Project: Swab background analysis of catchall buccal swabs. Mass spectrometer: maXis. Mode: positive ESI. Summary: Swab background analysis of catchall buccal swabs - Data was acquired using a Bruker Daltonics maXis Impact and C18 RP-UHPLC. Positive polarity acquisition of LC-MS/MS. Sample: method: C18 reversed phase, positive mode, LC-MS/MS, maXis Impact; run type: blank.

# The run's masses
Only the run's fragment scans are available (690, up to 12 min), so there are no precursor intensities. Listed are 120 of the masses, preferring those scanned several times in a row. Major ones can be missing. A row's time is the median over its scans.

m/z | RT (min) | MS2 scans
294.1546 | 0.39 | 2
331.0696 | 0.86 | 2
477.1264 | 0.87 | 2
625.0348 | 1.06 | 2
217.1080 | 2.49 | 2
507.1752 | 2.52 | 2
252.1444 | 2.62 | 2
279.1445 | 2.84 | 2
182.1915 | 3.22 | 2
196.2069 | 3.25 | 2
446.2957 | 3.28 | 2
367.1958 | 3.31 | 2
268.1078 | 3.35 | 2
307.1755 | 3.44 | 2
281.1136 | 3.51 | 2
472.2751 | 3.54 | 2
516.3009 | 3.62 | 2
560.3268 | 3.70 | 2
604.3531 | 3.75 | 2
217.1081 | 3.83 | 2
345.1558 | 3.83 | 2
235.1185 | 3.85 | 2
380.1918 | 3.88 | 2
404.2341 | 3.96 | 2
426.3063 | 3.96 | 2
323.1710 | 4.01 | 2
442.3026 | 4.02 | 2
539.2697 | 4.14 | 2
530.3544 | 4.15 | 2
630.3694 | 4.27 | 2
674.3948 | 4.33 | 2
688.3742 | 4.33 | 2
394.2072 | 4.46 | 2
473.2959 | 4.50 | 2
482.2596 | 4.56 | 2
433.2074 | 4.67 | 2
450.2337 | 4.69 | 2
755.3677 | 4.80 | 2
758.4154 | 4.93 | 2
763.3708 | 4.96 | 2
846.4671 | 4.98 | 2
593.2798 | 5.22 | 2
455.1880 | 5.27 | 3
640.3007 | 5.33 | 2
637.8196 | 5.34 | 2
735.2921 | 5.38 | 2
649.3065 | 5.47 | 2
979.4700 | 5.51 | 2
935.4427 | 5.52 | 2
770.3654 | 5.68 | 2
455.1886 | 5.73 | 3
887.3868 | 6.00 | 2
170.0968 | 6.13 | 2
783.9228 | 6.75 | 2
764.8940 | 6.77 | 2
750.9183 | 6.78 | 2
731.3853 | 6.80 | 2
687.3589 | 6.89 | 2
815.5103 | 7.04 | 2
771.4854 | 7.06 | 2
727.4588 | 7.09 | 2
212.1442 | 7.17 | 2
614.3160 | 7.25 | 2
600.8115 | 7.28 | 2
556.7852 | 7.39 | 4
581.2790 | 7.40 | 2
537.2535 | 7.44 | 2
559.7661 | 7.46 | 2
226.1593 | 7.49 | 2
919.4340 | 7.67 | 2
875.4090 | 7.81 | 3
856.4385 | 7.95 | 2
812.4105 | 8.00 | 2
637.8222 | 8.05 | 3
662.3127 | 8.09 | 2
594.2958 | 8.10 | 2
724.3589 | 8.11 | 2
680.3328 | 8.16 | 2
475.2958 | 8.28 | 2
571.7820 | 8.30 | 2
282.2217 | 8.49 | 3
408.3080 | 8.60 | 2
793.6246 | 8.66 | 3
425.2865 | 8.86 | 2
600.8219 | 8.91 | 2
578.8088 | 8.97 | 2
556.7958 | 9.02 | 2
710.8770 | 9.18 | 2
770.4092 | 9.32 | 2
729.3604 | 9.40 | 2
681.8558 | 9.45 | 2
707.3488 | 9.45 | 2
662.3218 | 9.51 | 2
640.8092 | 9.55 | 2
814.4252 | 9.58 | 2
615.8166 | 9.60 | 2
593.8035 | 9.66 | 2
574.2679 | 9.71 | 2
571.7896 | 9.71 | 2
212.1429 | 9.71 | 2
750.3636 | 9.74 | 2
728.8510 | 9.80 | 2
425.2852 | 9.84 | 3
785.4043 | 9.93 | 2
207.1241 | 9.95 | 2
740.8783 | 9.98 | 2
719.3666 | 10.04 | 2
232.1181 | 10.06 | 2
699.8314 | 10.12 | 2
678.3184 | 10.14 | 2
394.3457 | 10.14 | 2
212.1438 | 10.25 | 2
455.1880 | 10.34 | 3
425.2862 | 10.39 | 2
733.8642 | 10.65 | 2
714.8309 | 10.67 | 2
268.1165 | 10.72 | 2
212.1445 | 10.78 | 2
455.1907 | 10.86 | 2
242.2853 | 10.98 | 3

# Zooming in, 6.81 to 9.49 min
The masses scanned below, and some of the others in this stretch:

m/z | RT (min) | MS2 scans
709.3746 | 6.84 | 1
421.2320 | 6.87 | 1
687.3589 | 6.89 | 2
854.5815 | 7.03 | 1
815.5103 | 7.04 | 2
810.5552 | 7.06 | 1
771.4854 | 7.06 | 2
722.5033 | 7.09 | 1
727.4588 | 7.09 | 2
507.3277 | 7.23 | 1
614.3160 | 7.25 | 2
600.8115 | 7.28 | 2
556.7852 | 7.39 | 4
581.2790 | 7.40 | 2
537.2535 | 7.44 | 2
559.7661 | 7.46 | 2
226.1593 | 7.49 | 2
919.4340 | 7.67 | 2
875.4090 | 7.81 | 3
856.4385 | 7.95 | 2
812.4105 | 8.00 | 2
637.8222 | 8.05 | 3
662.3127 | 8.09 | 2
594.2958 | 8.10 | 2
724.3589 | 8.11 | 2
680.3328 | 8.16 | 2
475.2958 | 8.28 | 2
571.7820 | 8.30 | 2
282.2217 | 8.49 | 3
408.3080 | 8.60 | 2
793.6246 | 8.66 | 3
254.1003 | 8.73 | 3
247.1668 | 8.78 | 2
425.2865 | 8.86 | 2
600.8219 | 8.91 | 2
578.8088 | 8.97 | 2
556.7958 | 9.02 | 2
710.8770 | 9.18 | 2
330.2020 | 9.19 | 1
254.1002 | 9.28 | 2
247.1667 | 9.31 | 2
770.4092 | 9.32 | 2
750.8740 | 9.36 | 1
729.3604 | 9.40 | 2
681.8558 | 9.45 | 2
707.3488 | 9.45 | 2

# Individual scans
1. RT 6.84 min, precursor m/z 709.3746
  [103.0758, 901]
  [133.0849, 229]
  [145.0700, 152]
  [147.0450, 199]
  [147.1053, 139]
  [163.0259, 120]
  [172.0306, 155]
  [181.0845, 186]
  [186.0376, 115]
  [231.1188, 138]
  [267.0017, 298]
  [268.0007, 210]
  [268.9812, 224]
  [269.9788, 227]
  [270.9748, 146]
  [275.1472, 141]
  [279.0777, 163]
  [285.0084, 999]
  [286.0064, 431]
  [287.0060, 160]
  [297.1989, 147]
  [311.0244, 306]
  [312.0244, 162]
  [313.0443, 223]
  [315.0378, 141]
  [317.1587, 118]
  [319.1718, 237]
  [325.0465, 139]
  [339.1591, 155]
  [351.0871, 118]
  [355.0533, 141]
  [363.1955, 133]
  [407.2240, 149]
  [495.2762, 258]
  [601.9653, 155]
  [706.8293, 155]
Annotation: Formula candidates: C35H58NaO13+, score 0.12. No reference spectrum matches.

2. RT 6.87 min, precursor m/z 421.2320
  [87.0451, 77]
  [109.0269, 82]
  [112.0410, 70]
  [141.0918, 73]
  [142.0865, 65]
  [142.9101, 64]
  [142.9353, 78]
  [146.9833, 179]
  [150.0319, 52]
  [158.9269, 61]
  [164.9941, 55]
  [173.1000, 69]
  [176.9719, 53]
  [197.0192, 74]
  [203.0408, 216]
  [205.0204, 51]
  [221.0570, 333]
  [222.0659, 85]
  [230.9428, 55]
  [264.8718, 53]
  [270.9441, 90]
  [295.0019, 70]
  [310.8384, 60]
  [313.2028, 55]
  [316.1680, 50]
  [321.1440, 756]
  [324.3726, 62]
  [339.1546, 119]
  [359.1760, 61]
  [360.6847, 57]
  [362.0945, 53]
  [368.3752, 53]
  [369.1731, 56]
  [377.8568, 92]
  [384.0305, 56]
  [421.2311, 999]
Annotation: Tentatively Tri(butoxyethyl)phosphate, CCCCOCCOP(=O)(OCCOCCCC)OCCOCCCC (C18H39O7P, [M+Na]+).
Fragment ions:
421.2311 = C18H39NaO7P+ precursor
321.1440 = C12H27NaO6P+
141.0918 = C8H13O2+
87.0451 = C4H7O2+
Chance of each structure for C18H39O7P [M+Na]+:
Tri(butoxyethyl)phosphate, CCCCOCCOP(=O)(OCCOCCCC)OCCOCCCC: 70%
other: 30%

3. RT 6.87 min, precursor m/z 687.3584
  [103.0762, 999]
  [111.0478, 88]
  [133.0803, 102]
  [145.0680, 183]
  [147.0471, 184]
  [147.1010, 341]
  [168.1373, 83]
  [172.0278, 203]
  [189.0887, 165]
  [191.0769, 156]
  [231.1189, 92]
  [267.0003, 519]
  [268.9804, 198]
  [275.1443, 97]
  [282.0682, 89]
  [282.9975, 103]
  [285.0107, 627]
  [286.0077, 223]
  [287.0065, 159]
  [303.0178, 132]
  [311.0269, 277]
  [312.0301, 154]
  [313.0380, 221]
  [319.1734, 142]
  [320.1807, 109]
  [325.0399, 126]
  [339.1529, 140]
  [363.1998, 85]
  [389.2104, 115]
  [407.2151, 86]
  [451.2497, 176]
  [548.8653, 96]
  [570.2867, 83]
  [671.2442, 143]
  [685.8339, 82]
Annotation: Best ion formula, uncertain: C34H55O14+.
Fragment ions:
451.2497 = C21H39O10+
325.0399 = C10H13O12+
311.0269 = C9H11O12+
287.0065 = C10H7O10+
285.0107 = C7H9O12+
275.1443 = C20H19O+
267.0003 = C7H7O11+
231.1189 = C18H15+
147.1010 = C7H15O3+
103.0762 = C5H11O2+

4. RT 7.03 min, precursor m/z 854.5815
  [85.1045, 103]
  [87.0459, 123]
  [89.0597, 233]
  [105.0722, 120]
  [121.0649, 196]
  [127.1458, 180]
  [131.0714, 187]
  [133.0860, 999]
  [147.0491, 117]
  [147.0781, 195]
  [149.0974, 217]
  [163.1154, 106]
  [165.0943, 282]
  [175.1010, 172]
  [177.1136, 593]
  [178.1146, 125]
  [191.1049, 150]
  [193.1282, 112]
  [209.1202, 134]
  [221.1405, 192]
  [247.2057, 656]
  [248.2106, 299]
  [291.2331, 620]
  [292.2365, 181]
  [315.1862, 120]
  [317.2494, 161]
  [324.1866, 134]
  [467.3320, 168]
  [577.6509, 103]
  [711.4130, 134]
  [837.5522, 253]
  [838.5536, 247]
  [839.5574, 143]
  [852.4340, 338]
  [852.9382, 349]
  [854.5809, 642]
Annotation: Best ion formula, uncertain: C43H84NO15+.
Fragment ions:
854.5809 = C43H84NO15+ precursor
838.5536 = C42H80NO15+ loss of CH4
837.5522 = C43H81O15+ loss of NH3
711.4130 = C34H63O15+
317.2494 = C21H33O2+
291.2331 = C19H31O2+
247.2057 = C17H27O+
221.1405 = C10H21O5+
191.1049 = C12H15O2+
177.1136 = C8H17O4+
149.0974 = C10H13O+
133.0860 = C6H13O3+
131.0714 = C6H11O3+
121.0649 = C8H9O+
89.0597 = C4H9O2+
87.0459 = C4H7O2+

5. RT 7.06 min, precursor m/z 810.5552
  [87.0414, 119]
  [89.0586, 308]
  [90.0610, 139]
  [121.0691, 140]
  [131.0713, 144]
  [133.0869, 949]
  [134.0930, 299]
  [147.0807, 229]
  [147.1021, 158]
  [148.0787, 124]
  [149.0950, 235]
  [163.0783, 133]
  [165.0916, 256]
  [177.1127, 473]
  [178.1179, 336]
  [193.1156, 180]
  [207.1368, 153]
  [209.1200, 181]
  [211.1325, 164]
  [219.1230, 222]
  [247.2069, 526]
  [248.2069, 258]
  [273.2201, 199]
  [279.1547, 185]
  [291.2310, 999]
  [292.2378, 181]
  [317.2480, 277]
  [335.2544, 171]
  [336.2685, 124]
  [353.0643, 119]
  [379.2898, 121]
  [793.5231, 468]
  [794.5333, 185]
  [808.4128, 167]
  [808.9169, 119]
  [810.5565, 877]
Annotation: Tentatively CCCCCCCCCc1ccc(OCCOCCOCCOCCOCCOCCOCCOCCOCCOCCOCCOCCOCCO)cc1 (C41H76O14, [M+NH4]+).
Fragment ions:
810.5565 = C41H80NO14+ precursor
794.5333 = C40H76NO14+ loss of CH4
336.2685 = C24H34N+
317.2480 = C21H33O2+
291.2310 = C19H31O2+
273.2201 = C19H29O+
247.2069 = C17H27O+
219.1230 = C10H19O5+
211.1325 = C12H19O3+
207.1368 = C13H19O2+
177.1127 = C8H17O4+
165.0916 = C10H13O2+
149.0950 = C10H13O+
147.1021 = C7H15O3+
147.0807 = C10H11O+
133.0869 = C6H13O3+
131.0713 = C6H11O3+
89.0586 = C4H9O2+
Chance of each structure for C41H76O14 [M+NH4]+:
CCCCCCCCCc1ccc(OCCOCCOCCOCCOCCOCCOCCOCCOCCOCCOCCOCCOCCO)cc1: 69%
other: 31%

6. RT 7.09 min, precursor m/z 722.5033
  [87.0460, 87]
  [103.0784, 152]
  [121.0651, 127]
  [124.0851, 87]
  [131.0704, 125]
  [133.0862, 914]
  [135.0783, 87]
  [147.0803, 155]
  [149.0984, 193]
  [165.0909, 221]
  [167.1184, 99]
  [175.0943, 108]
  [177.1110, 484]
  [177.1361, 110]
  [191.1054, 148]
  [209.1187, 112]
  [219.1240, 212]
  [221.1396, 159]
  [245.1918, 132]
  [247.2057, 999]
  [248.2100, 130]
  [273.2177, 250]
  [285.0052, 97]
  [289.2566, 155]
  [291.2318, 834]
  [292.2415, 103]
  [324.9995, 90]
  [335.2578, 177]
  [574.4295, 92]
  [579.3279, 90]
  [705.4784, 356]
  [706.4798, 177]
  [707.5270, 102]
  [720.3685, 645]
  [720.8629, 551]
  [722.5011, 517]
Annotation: Tentatively CCCCCCCCCc1ccc(OCCOCCOCCOCCOCCOCCOCCOCCOCCOCCOCCO)cc1 or a related isomer (C37H68O12, [M+NH4]+).
Fragment ions:
722.5011 = C37H72NO12+ precursor
705.4784 = C37H69O12+ loss of NH3
574.4295 = C31H60NO8+
335.2578 = C21H35O3+
291.2318 = C19H31O2+
247.2057 = C17H27O+
245.1918 = C17H25O+
221.1396 = C10H21O5+
219.1240 = C10H19O5+
209.1187 = C12H17O3+
191.1054 = C12H15O2+
177.1110 = C8H17O4+
165.0909 = C10H13O2+
147.0803 = C10H11O+
133.0862 = C6H13O3+
131.0704 = C6H11O3+
121.0651 = C8H9O+
87.0460 = C4H7O2+
Chance of each structure for C37H68O12 [M+NH4]+:
CCCCCCCCCc1ccc(OCCOCCOCCOCCOCCOCCOCCOCCOCCOCCOCCO)cc1: 26%
CCCCCCC(C)(C)c1ccc(OCCOCCOCCOCCOCCOCCOCCOCCOCCOCCOCCO)cc1: 14%
CCC(C)CCC(CC)c1ccc(OCCOCCOCCOCCOCCOCCOCCOCCOCCOCCOCCO)cc1: 3%
other: 57%

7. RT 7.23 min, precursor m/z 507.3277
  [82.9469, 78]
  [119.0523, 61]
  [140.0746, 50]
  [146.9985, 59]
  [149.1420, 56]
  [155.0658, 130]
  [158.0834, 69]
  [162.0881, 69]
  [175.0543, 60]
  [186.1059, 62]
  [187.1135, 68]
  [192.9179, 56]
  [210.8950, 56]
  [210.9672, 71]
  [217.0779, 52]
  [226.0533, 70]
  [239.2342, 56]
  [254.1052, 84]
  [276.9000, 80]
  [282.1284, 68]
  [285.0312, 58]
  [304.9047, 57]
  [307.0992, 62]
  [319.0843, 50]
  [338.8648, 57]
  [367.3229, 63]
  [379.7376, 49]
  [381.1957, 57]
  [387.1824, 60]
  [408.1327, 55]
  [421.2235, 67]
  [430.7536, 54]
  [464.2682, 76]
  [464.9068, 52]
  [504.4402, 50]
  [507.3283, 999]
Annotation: Best ion formula, uncertain: C27H48NaO7+. Another ion of the same compound would help confirm this.

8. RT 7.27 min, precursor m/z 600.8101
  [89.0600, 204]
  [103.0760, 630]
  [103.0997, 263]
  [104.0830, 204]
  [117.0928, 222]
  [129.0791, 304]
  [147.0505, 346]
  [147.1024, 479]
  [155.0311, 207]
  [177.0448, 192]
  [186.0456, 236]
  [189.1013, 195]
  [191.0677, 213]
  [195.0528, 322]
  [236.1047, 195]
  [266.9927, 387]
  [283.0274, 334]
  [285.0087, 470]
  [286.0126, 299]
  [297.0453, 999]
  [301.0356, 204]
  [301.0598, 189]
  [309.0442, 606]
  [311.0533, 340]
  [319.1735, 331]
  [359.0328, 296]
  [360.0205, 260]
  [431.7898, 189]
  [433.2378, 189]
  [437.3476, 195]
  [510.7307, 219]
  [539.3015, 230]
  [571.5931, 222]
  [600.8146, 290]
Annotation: Fragments with one fitting formula: 117.0928 C6H13O2+, 104.0830 C3H10N3O+, 103.0997 C3H11N4+, 89.0600 C4H9O2+. Commonly read as 89.0600 (polyethylene glycol unit), though other structures fit. No confident formula. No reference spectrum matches.

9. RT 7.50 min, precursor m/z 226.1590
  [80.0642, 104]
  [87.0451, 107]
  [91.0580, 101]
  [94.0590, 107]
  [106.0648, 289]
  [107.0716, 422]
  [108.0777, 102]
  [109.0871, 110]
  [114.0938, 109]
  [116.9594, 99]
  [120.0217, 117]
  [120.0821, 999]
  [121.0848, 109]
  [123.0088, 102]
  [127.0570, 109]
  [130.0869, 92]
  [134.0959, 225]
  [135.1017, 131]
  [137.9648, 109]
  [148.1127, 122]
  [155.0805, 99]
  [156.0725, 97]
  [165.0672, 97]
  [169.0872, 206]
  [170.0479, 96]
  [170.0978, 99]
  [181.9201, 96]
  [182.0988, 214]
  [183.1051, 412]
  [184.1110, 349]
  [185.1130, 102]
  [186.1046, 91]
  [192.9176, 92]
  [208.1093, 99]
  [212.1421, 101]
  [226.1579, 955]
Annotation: Best ion formula, uncertain: C16H20N+.
Fragment ions:
226.1579 = C16H20N+ precursor
212.1421 = C15H18N+ loss of CH2
184.1110 = C13H14N+ loss of C3H6
182.0988 = C13H12N+ loss of C3H8
170.0978 = C12H12N+ loss of C4H8
148.1127 = C10H14N+ loss of C6H6
134.0959 = C9H12N+ loss of C7H8
120.0821 = C8H10N+
106.0648 = C7H8N+

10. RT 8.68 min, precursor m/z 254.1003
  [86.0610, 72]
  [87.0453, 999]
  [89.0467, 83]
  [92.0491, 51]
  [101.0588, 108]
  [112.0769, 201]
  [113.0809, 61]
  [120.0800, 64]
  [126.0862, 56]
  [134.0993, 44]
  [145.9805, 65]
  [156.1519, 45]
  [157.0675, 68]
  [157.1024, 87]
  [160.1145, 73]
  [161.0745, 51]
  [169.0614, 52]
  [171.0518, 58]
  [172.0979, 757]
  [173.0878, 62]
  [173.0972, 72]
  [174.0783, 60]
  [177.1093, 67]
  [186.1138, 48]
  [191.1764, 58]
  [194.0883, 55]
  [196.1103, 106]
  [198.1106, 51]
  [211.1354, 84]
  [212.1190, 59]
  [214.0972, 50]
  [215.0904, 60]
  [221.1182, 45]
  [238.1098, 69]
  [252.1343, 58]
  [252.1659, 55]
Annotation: Fragments with one fitting formula: 87.0453 C4H7O2+, 86.0610 C4H8NO+. Formula candidates: C12H16NO5+, score 0.39. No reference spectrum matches.

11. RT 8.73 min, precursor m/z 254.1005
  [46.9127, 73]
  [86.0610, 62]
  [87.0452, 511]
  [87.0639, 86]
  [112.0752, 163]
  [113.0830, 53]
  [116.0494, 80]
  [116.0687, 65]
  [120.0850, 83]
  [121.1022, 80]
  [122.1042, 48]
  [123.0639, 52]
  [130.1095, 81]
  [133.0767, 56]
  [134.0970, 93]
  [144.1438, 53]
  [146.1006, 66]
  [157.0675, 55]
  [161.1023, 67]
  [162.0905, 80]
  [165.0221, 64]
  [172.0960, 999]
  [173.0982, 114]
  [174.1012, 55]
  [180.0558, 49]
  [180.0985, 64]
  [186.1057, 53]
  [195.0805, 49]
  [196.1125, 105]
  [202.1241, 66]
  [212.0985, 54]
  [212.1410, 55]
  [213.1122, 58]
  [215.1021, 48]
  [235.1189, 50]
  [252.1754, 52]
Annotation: Fragments with one fitting formula: 121.1022 C9H13+, 87.0452 C4H7O2+, 86.0610 C4H8NO+. Formula candidates: C12H16NO5+, score 0.38. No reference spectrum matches.

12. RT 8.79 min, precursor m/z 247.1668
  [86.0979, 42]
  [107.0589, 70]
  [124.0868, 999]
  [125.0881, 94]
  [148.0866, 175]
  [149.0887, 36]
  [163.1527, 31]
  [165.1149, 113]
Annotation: Best ion formula, uncertain: C12H19N6+.
Fragment ions:
165.1149 = C8H13N4+ loss of C4H6N2
148.0866 = C8H10N3+ loss of C4H9N3
124.0868 = C6H10N3+
107.0589 = C6H7N2+
86.0979 = C5H12N+

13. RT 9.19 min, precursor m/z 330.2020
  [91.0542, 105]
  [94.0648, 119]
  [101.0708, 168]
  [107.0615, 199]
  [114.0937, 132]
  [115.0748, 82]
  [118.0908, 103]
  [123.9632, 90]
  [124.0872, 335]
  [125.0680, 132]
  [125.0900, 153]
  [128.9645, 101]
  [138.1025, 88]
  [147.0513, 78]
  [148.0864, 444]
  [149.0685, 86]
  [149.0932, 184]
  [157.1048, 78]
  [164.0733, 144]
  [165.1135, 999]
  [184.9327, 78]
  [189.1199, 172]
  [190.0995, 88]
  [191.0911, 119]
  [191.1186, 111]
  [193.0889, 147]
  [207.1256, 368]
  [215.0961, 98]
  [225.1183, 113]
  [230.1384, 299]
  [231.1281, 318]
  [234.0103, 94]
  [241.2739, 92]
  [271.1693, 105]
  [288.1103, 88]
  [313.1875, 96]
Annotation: Fragments with one fitting formula: 101.0708 C4H9N2O+. Formula candidates: C15H28N3O5+, score 0.12. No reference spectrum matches.

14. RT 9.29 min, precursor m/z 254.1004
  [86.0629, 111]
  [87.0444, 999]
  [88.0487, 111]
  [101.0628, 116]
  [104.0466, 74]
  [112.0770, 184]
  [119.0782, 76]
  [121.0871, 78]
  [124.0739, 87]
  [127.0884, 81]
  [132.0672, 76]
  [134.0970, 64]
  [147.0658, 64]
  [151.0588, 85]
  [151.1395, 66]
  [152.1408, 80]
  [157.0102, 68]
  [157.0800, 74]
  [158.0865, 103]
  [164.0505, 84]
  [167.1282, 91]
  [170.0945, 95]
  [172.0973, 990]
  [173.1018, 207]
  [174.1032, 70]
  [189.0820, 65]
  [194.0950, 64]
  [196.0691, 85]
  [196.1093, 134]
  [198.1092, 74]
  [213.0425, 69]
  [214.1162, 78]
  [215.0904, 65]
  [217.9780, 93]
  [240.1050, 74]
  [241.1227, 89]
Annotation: Fragments with one fitting formula: 127.0884 C6H11N2O+, 87.0444 C4H7O2+. Formula candidates: C12H16NO5+, score 0.27. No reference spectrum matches.

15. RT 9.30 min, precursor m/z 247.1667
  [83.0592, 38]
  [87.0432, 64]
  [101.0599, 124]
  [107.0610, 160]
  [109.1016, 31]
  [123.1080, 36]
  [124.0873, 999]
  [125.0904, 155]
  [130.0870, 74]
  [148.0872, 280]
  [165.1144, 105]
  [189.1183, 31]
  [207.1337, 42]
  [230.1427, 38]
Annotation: Best ion formula, uncertain: C12H19N6+.
Fragment ions:
207.1337 = C9H15N6+ loss of C3H4
165.1144 = C8H13N4+ loss of C4H6N2
148.0872 = C8H10N3+ loss of C4H9N3
124.0873 = C6H10N3+
107.0610 = C6H7N2+

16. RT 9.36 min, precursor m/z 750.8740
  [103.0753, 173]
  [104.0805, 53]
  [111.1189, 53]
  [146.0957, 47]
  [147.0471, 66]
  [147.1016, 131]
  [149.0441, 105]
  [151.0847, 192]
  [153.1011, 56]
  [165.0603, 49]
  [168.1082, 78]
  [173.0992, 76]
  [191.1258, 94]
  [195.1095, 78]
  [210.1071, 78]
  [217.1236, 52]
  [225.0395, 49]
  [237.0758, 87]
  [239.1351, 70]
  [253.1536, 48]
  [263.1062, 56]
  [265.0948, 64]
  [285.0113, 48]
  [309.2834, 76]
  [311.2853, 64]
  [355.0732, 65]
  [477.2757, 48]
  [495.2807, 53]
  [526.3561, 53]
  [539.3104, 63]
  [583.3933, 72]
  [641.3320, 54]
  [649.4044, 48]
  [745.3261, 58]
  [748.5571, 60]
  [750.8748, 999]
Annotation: Fragments with one fitting formula: 111.1189 C8H15+. No confident formula. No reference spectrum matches.

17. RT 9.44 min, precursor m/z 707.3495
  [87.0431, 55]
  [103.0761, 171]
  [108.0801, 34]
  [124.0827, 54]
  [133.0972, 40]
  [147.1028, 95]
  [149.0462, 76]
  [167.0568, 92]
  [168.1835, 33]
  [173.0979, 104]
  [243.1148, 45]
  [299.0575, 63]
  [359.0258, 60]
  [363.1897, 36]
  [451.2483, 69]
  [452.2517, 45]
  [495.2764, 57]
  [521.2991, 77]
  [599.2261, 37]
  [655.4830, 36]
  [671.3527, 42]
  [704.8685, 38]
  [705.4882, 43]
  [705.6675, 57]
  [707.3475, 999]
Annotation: Fragments with one fitting formula: 87.0431 C4H7O2+. No confident formula. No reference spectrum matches.

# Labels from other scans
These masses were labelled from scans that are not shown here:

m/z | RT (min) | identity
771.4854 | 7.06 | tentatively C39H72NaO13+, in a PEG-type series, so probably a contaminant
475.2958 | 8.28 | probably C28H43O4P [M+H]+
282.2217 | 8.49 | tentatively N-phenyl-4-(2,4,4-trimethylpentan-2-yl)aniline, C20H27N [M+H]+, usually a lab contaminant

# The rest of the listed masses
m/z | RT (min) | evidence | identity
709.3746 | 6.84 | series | likely a PEG-type polymer or detergent, one of a series 44.026 Da apart in neutral mass
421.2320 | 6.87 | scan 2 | tentatively Tri(butoxyethyl)phosphate, C18H39O7P [M+Na]+, usually a lab contaminant
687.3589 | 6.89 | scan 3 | tentatively C34H55O14+, in a PEG-type series, so probably a contaminant
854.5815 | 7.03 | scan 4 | tentatively C43H84NO15+
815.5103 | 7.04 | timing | probably [M+Na]+ of the molecule that gives 810.5552 (C41H76O14), usually a lab contaminant
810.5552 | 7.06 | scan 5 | tentatively CCCCCCCCCc1ccc(OCCOCCOCCOCCOCCOCCOCCOCCOCCOCCOCCOCCOCCO)cc1, C41H76O14 [M+NH4]+, usually a lab contaminant
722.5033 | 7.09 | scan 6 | tentatively CCCCCCCCCc1ccc(OCCOCCOCCOCCOCCOCCOCCOCCOCCOCCOCCO)cc1 or an isomer, C37H68O12 [M+NH4]+, usually a lab contaminant
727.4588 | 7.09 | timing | probably [M+Na]+ of the molecule that gives 722.5033 (C37H68O12), usually a lab contaminant
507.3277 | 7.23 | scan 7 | tentatively C27H48NaO7+
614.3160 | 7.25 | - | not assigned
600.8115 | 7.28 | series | likely a PEG-type polymer or detergent, one of a series 44.026 Da apart in neutral mass
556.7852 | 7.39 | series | likely a PEG-type polymer or detergent, one of a series 44.026 Da apart in neutral mass
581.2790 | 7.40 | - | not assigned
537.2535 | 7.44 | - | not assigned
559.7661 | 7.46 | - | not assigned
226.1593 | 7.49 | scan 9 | tentatively C16H20N+
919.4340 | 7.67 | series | likely a PEG-type polymer or detergent, one of a series 44.026 Da apart in neutral mass
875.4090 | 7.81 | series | likely a PEG-type polymer or detergent, one of a series 44.026 Da apart in neutral mass
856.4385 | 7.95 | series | likely a PEG-type polymer or detergent, one of a series 44.026 Da apart in neutral mass
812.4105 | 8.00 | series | likely a PEG-type polymer or detergent, one of a series 44.026 Da apart in neutral mass
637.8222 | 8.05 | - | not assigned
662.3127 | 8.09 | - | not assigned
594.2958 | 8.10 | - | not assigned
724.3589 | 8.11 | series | likely a PEG-type polymer or detergent, one of a series 44.026 Da apart in neutral mass
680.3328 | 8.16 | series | likely a PEG-type polymer or detergent, one of a series 44.026 Da apart in neutral mass
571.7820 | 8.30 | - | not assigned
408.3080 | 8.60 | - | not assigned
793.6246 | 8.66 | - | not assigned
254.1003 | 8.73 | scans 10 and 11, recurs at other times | not assigned (perhaps background, or a peak's tail)
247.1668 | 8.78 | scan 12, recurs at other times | tentatively C12H19N6+ (perhaps background, or a peak's tail)
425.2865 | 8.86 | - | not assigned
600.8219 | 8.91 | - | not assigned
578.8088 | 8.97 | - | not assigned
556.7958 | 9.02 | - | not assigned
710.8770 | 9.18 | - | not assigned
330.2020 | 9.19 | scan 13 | not assigned
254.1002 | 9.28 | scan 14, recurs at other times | not assigned (perhaps background, or a peak's tail)
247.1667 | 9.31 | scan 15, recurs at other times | tentatively C12H19N6+ (perhaps background, or a peak's tail)
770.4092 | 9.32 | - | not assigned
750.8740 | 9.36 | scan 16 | not assigned
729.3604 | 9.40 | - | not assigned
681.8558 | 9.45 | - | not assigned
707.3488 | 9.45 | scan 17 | not assigned

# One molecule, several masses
- At 7.06 min, 2 masses probably come from one molecule, tentatively CCCCCCCCCc1ccc(OCCOCCOCCOCCOCCOCCOCCOCCOCCOCCOCCOCCOCCO)cc1 (C41H76O14), usually a lab contaminant: 810.5552 [M+NH4]+ and 815.5103 [M+Na]+.
- At 7.09 min, 2 masses probably come from one molecule, tentatively CCCCCCCCCc1ccc(OCCOCCOCCOCCOCCOCCOCCOCCOCCOCCOCCO)cc1 or an isomer (C37H68O12), usually a lab contaminant: 722.5033 [M+NH4]+ and 727.4588 [M+Na]+.